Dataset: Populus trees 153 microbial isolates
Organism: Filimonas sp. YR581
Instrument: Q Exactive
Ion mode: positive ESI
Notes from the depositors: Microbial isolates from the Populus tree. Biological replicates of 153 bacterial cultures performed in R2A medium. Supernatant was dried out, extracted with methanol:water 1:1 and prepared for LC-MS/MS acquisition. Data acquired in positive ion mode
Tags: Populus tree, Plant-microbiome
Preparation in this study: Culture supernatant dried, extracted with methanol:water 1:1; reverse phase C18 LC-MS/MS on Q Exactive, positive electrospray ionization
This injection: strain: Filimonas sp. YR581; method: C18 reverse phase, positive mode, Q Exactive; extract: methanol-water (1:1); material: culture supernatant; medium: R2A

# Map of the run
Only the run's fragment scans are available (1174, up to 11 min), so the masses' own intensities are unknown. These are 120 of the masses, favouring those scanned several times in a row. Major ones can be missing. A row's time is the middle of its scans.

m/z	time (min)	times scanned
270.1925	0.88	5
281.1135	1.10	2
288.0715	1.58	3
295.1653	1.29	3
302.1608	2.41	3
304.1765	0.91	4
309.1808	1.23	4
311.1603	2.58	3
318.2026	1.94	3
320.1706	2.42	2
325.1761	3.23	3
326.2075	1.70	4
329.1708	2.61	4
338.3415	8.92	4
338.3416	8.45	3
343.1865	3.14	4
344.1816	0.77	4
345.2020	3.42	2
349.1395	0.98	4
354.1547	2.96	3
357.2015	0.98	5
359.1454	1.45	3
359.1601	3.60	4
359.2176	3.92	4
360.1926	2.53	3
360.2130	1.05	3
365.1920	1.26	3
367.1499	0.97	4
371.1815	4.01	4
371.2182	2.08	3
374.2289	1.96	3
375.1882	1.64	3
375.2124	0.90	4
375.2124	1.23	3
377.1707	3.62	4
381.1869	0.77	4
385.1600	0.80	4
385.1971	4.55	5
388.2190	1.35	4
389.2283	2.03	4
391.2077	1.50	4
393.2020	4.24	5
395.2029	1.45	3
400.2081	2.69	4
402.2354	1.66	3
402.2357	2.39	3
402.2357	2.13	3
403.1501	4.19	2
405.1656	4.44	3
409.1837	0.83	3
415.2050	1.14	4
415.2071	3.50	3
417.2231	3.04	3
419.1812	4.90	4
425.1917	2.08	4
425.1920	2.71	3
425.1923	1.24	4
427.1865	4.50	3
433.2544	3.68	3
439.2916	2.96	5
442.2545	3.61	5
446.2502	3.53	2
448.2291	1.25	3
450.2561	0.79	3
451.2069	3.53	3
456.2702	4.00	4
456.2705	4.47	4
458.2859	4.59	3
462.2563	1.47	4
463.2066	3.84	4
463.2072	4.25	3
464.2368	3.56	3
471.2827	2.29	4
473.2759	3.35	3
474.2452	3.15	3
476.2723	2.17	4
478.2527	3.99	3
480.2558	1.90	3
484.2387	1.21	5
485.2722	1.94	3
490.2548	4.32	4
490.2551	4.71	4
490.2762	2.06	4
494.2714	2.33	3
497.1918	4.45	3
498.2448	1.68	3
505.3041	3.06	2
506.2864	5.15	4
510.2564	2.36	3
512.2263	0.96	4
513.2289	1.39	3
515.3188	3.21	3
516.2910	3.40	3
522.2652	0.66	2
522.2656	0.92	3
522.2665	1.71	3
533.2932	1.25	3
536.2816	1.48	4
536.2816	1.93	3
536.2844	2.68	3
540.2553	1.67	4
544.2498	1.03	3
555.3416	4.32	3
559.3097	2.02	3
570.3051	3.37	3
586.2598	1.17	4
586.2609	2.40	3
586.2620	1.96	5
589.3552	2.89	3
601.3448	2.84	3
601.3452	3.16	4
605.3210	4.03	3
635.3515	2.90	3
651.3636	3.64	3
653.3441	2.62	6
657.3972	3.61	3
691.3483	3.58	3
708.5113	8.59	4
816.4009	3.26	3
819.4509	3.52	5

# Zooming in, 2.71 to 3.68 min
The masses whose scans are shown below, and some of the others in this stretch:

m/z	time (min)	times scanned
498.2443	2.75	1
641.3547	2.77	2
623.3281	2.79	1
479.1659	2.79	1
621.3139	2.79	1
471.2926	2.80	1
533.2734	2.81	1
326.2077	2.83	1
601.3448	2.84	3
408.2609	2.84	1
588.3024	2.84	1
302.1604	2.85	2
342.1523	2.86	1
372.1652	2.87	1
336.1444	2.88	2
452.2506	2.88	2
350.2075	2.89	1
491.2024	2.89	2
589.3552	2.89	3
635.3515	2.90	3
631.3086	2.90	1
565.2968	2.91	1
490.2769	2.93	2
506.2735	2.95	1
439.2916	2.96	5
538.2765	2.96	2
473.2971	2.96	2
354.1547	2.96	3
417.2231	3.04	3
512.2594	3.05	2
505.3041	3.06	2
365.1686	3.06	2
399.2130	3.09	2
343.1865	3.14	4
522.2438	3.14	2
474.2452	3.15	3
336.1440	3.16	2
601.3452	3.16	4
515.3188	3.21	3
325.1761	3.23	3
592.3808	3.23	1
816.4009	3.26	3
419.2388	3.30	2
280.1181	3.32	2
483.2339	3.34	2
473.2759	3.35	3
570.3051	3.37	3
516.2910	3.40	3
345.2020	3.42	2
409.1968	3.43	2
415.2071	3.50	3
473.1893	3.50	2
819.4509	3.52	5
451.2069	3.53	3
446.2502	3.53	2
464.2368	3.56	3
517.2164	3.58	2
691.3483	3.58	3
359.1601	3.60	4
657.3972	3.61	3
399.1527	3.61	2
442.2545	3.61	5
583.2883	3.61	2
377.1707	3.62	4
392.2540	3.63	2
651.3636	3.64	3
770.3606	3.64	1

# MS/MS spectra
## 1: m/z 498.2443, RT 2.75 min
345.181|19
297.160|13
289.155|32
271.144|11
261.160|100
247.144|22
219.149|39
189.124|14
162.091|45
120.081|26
Likely formula C23H35N3O9 ([M+H]+, ion C23H36N3O9+). (p = 0.87).
Fragment ions: 162.091: C10H12NO+; 189.124: C8H17N2O3+; 219.149: C13H19N2O+; 247.144: C14H19N2O2+; 261.160: C15H21N2O2+; 271.144: C16H19N2O2+; 289.155: C16H21N2O3+; 345.181: C19H25N2O4+ (C4H11NO5 lost)

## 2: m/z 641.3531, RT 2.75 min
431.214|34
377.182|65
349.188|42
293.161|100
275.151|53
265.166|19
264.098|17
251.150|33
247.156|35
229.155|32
Likely formula C29H48N6O10 ([M+H]+, ion C29H49N6O10+). This scan alone may not settle the call. (p = 0.70).
Fragment ions: 229.155: C11H21N2O3+; 247.156: C13H19N4O+; 251.150: C12H19N4O2+; 264.098: C12H14N3O4+; 265.166: C13H21N4O2+; 275.151: C14H19N4O2+; 293.161: C14H21N4O3+; 349.188: C17H25N4O4+; 431.214: C18H31N4O8+

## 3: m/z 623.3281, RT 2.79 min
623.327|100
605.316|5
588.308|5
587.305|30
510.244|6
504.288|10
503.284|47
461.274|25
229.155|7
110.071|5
Ion formula probably C28H48N4NaO10+. This ion alone may not settle the call. (p = 0.51).
Fragment ions: 110.071: C5H8N3+; 229.155: C11H21N2O3+; 461.274: C22H38N4NaO5+ (C6H10O5 lost); 605.316: C28H46N4NaO9+ (H2O lost); 623.327: precursor

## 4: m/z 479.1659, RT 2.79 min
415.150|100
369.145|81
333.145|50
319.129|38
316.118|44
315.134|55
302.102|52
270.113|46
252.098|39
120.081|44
Likely formula C22H26N2O10 ([M+H]+, ion C22H27N2O10+). (p = 0.84).
Fragment ions: 270.113: C16H16NO3+; 302.102: C16H16NO5+ (C6H11NO5 lost); 315.134: C17H19N2O4+ (C5H8O6 lost); 316.118: C17H18NO5+ (C5H9NO5 lost); 319.129: C16H19N2O5+ (C6H8O5 lost); 333.145: C17H21N2O5+ (C5H6O5 lost); 369.145: C20H21N2O5+ (C2H6O5 lost); 415.150: C21H23N2O7+ (CH2O2 + H2O lost)

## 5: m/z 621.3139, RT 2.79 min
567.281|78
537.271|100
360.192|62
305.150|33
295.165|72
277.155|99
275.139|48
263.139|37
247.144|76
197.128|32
Ranked ion formulas (unconfirmed): C30H45N4O10+ 0.15. Mass differences fit 3 H2O to 567.281.

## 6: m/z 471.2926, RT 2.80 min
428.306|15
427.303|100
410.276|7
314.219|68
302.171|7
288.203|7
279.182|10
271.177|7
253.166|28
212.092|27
Mass differences fit CO2 to 427.303.

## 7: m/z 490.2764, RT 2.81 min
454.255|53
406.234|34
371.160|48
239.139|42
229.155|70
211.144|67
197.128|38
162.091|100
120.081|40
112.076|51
Ion formula probably C22H40N3O9+. (p = 0.64).
Fragment ions: 112.076: C6H10NO+; 162.091: C10H12NO+; 197.128: C10H17N2O2+; 211.144: C11H19N2O2+; 229.155: C11H21N2O3+; 239.139: C12H19N2O3+; 406.234: C21H32N3O5+; 454.255: C22H36N3O7+ (2 H2O lost)

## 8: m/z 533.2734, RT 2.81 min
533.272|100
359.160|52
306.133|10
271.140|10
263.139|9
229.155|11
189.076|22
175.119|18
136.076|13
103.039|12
Likely formula C25H36N6O7 ([M+H]+, ion C25H37N6O7+). (p = 0.90).
Fragment ions: 103.039: C4H7O3+; 136.076: C8H10NO+; 175.119: C6H15N4O2+; 189.076: C8H13O5+; 229.155: C11H21N2O3+; 263.139: C14H19N2O3+; 271.140: C11H19N4O4+; 306.133: C16H20NO5+; 359.160: C19H23N2O5+ (C6H14N4O2 lost); 533.272: precursor

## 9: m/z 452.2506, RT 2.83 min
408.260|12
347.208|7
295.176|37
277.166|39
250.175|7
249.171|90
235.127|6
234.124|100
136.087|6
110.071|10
Ion formula probably C21H34N5O6+. (p = 0.60).
Fragment ions: 110.071: C5H8N3+; 136.087: C7H10N3+; 234.124: C12H16N3O2+; 249.171: C13H21N4O+; 295.176: C14H23N4O3+ (C7H11NO3 lost); 347.208: C18H27N4O3+ (C3H7NO3 lost); 408.260: C20H34N5O4+ (CO2 lost)

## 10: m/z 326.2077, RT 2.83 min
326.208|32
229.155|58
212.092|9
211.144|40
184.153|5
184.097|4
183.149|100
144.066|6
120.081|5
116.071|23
Likely formula C16H27N3O4 ([M+H]+, ion C16H28N3O4+). (p = 0.97). Likely class: Polypeptides.
Fragment ions: 116.071: C5H10NO2+; 144.066: C6H10NO3+ (C10H18N2O lost); 183.149: C10H19N2O+ (C6H9NO3 lost); 184.097: C9H14NO3+ (C7H14N2O lost); 211.144: C11H19N2O2+ (C5H9NO2 lost); 212.092: C10H14NO4+ (C6H14N2 lost); 229.155: C11H21N2O3+ (C5H7NO lost); 326.208: precursor
Structure candidates for C16H27N3O4 [M+H]+, most likely first: Pro-Ile-Pro, CCC(C)C(NC(=O)C1CCCN1)C(=O)N1CCCC1C(=O)O 20%; Pro-Pro-Ile, CCC(C)C(NC(=O)C1CCCN1C(=O)C1CCCN1)C(=O)O 11%; Pro-Leu-Pro, CC(C)CC(NC(=O)C1CCCN1)C(=O)N1CCCC1C(=O)O 8%; Pro-Pro-Leu, CC(C)CC(NC(=O)C1CCCN1C(=O)C1CCCN1)C(=O)O 5%; other 56%

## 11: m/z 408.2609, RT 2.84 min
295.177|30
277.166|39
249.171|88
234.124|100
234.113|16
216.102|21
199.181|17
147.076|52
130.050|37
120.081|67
Likely formula C20H33N5O4 ([M+H]+, ion C20H34N5O4+). This scan alone may not settle the call. (p = 0.80).
Fragment ions: 130.050: C5H8NO3+; 147.076: C5H11N2O3+; 199.181: C11H23N2O+; 216.102: C13H14NO2+ (C7H20N4O2 lost); 234.113: C13H16NO3+ (C7H18N4O lost); 234.124: C12H16N3O2+ (C8H18N2O2 lost); 249.171: C13H21N4O+ (C7H13NO3 lost); 277.166: C14H21N4O2+ (C6H13NO2 lost); 295.177: C14H23N4O3+ (C6H11NO lost)

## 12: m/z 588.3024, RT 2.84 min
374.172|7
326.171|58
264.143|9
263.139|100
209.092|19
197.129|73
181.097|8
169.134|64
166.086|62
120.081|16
[M+H]+ of C29H41N5O8; probably CC(C)C(NC(=O)C1CCCN1)C(=O)NC(CCC(=O)O)C(=O)N1CCCC1C(=O)NC(Cc1ccccc1)C(=O)O or a near isomer. (p = 0.79). Likely class: Polypeptides.
Fragment ions: 166.086: C9H12NO2+; 169.134: C9H17N2O+; 181.097: C9H13N2O2+; 197.129: C10H17N2O2+; 209.092: C10H13N2O3+; 263.139: C14H19N2O3+; 326.171: C15H24N3O5+; 374.172: C19H24N3O5+

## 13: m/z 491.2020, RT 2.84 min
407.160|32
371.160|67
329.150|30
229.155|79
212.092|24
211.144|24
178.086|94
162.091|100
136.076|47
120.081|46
Likely formula C24H30N2O9 ([M+H]+, ion C24H31N2O9+). (p = 0.86).
Fragment ions: 136.076: C8H10NO+; 162.091: C10H12NO+; 178.086: C10H12NO2+; 211.144: C11H19N2O2+; 212.092: C10H14NO4+; 229.155: C11H21N2O3+; 329.150: C18H21N2O4+ (C6H10O5 lost); 371.160: C20H23N2O5+ (C4H8O4 lost); 407.160: C23H23N2O5+

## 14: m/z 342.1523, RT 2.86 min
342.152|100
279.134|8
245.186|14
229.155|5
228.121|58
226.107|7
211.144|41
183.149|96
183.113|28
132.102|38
Composition C14H25NNaO7+; not identified further. This ion alone may not settle the call.

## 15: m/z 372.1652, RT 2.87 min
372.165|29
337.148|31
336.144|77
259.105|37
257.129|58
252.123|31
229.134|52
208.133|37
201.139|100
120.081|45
Likely formula C17H25NO8 ([M+H]+, ion C17H26NO8+). (p = 0.95).
Fragment ions: 208.133: C12H18NO2+ (C5H8O6 lost); 252.123: C13H18NO4+ (C4H8O4 lost); 259.105: C11H17NO6+•; 336.144: C17H22NO6+ (2 H2O lost); 372.165: precursor

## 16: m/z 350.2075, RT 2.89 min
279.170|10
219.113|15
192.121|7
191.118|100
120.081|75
Tentatively Ala-Phe-Leu, CC(C)CC(NC(=O)C(Cc1ccccc1)NC(=O)C(C)N)C(=O)O or a related isomer (C18H27N3O4, [M+H]+). (p = 0.51).
Fragment ions: 191.118: C11H15N2O+ (C7H13NO3 lost); 219.113: C12H15N2O2+ (C6H13NO2 lost); 279.170: C15H23N2O3+ (C3H5NO lost)
Structure candidates for C18H27N3O4 [M+H]+, most likely first: Ala-Phe-Leu, CC(C)CC(NC(=O)C(Cc1ccccc1)NC(=O)C(C)N)C(=O)O 11%; Ala-Phe-Ile, CCC(C)C(NC(=O)C(Cc1ccccc1)NC(=O)C(C)N)C(=O)O 6%; other 83%

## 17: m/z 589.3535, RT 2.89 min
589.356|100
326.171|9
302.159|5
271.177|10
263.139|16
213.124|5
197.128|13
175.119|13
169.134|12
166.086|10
Ranked ion formulas (unconfirmed): C26H49N6O9+ 0.11. Small ions: 169.134 C9H17N2O+.

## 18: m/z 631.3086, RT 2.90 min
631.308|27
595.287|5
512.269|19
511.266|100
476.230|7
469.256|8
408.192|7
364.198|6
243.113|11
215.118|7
Ion formula probably C30H43N6O9+. (p = 0.67).
Fragment ions: 215.118: C13H15N2O+; 243.113: C14H15N2O2+; 364.198: C17H26N5O4+; 408.192: C23H26N3O4+; 469.256: C24H33N6O4+ (C6H10O5 lost); 476.230: C25H34NO8+ (C5H9N5O lost); 595.287: C30H39N6O7+ (2 H2O lost); 631.308: precursor

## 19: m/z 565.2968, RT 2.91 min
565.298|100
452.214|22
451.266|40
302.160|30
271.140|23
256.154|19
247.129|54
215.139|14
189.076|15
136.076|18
Likely formula C26H40N6O8 ([M+H]+, ion C26H41N6O8+). (p = 0.75).
Fragment ions: 136.076: C8H10NO+; 189.076: C8H13O5+; 215.139: C10H19N2O3+; 247.129: C10H19N2O5+; 256.154: C13H22NO4+; 271.140: C11H19N4O4+; 302.160: C14H24NO6+; 451.266: C21H35N6O5+ (C5H6O3 lost); 452.214: C20H30N5O7+ (C6H11NO lost); 565.298: precursor

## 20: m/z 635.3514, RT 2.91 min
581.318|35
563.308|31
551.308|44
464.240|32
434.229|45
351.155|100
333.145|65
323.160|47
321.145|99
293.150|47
Mass differences fit 3 H2O to 581.318.

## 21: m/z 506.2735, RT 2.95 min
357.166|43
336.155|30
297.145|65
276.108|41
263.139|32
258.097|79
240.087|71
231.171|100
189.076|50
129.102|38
No annotation.

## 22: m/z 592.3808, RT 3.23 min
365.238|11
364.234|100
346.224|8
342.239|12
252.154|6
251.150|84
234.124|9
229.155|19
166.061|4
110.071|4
Tentatively CCC(C)C(NC(=O)C1CCCN1C(=O)C(Cc1cnc[nH]1)NC(=O)C(CC(C)C)NC(=O)C(N)CC(C)C)C(=O)O or a related isomer (C29H49N7O6, [M+H]+). (p = 0.52). Likely class: Polypeptides.
Fragment ions: 110.071: C5H8N3+; 166.061: C7H8N3O2+; 229.155: C11H21N2O3+; 234.124: C12H16N3O2+; 251.150: C12H19N4O2+; 342.239: C17H32N3O4+; 346.224: C18H28N5O2+; 364.234: C18H30N5O3+

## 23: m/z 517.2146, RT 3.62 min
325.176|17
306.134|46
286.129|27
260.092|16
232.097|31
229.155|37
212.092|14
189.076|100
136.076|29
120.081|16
Ranked ion formulas (unconfirmed): C21H33N4O11+ 0.21. Small ions: 136.076 C8H10NO+. Often a marker: 136.076 (tyrosine immonium); isomers are possible.

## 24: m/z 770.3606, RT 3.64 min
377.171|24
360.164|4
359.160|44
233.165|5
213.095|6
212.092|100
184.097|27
Likely formula C19H24N2O6 ([2M+NH4]+, ion C38H52N5O12+). This ion alone may not settle the call. (p = 0.90).
Fragment ions: 184.097: C9H14NO3+; 212.092: C10H14NO4+; 233.165: C14H21N2O+; 359.160: C19H23N2O5+; 377.171: C19H25N2O6+

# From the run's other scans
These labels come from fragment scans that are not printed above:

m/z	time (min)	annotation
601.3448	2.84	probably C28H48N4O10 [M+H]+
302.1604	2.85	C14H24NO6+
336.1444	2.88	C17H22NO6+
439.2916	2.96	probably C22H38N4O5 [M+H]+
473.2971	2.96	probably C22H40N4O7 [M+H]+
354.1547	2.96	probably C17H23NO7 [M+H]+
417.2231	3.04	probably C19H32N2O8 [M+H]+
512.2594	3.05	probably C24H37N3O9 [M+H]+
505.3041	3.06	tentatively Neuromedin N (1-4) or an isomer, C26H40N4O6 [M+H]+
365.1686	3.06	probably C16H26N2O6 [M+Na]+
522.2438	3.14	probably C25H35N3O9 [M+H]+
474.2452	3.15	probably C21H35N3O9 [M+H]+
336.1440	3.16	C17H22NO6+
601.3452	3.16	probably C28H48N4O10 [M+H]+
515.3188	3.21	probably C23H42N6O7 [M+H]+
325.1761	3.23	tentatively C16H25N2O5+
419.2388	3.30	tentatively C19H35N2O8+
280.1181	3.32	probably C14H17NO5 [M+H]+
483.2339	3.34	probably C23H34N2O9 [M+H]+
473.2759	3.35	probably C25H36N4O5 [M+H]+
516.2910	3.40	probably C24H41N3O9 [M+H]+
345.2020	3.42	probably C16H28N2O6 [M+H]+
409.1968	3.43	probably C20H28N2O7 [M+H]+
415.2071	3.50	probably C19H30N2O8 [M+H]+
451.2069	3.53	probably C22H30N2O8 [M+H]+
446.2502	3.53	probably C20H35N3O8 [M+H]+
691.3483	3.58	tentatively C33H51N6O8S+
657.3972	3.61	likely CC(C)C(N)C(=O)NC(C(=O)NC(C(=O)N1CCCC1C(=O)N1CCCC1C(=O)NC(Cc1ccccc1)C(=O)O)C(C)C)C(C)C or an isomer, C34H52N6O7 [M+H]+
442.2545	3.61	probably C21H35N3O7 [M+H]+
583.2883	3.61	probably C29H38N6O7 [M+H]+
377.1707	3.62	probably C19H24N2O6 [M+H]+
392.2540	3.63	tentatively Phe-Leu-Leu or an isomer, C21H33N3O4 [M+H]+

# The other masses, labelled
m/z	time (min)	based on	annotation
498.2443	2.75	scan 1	probably C23H35N3O9 [M+H]+
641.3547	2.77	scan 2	probably C29H48N6O10 [M+H]+
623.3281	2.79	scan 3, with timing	probably [M+Na]+ of the molecule that gives 601.3448 (C28H48N4O10)
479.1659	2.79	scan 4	probably C22H26N2O10 [M+H]+
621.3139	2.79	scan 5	unknown
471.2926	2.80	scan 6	unknown
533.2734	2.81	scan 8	probably C25H36N6O7 [M+H]+
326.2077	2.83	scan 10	probably C16H27N3O4 [M+H]+
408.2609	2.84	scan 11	probably C20H33N5O4 [M+H]+
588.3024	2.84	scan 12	likely CC(C)C(NC(=O)C1CCCN1)C(=O)NC(CCC(=O)O)C(=O)N1CCCC1C(=O)NC(Cc1ccccc1)C(=O)O or an isomer, C29H41N5O8 [M+H]+
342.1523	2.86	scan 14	probably C14H25NNaO7+
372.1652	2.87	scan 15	probably C17H25NO8 [M+H]+
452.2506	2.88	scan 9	tentatively C21H34N5O6+
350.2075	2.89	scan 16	tentatively Ala-Phe-Leu or an isomer, C18H27N3O4 [M+H]+
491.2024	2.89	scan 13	probably C24H30N2O9 [M+H]+
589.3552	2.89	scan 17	unknown
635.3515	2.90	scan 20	unknown
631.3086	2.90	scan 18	tentatively C30H43N6O9+
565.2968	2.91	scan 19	probably C26H40N6O8 [M+H]+
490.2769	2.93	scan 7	tentatively C22H40N3O9+
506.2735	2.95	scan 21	unknown
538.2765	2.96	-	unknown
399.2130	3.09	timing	probably [M+H-H2O]+ of the molecule that gives 417.2231 (C19H32N2O8)
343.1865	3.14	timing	probably [M+H]+ of the molecule that gives 365.1686 (C16H26N2O6)
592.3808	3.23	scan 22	tentatively CCC(C)C(NC(=O)C1CCCN1C(=O)C(Cc1cnc[nH]1)NC(=O)C(CC(C)C)NC(=O)C(N)CC(C)C)C(=O)O or an isomer, C29H49N7O6 [M+H]+
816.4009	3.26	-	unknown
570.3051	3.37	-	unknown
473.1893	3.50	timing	probably [M+Na]+ of the molecule that gives 451.2069 (C22H30N2O8)
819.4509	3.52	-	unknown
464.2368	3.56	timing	probably [M+Na]+ of the molecule that gives 442.2545 (C21H35N3O7)
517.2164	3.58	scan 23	unknown
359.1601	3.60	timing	probably [M+H-H2O]+ of the molecule that gives 377.1707 (C19H24N2O6)
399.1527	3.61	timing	probably [M+Na]+ of the molecule that gives 377.1707 (C19H24N2O6)
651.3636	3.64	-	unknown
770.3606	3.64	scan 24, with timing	probably [2M+NH4]+ of the molecule that gives 377.1707 (C19H24N2O6)

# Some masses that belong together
- At 2.84 min, 2 masses probably come from one molecule, C28H48N4O10: 601.3448 [M+H]+ and 623.3281 [M+Na]+.
- At 3.04 min, 2 masses probably come from one molecule, C19H32N2O8: 417.2231 [M+H]+ and 399.2130 [M+H-H2O]+.
- At 3.06 min, 2 masses probably come from one molecule, C16H26N2O6: 365.1686 [M+Na]+ and 343.1865 [M+H]+.
- At 3.53 min, 2 masses probably come from one molecule, C22H30N2O8: 451.2069 [M+H]+ and 473.1893 [M+Na]+.
- At 3.61 min, 2 masses probably come from one molecule, C21H35N3O7: 442.2545 [M+H]+ and 464.2368 [M+Na]+.
- At 3.62 min, 4 masses probably come from one molecule, C19H24N2O6: 377.1707 [M+H]+, 399.1527 [M+Na]+, 359.1601 [M+H-H2O]+ and 770.3606 [2M+NH4]+.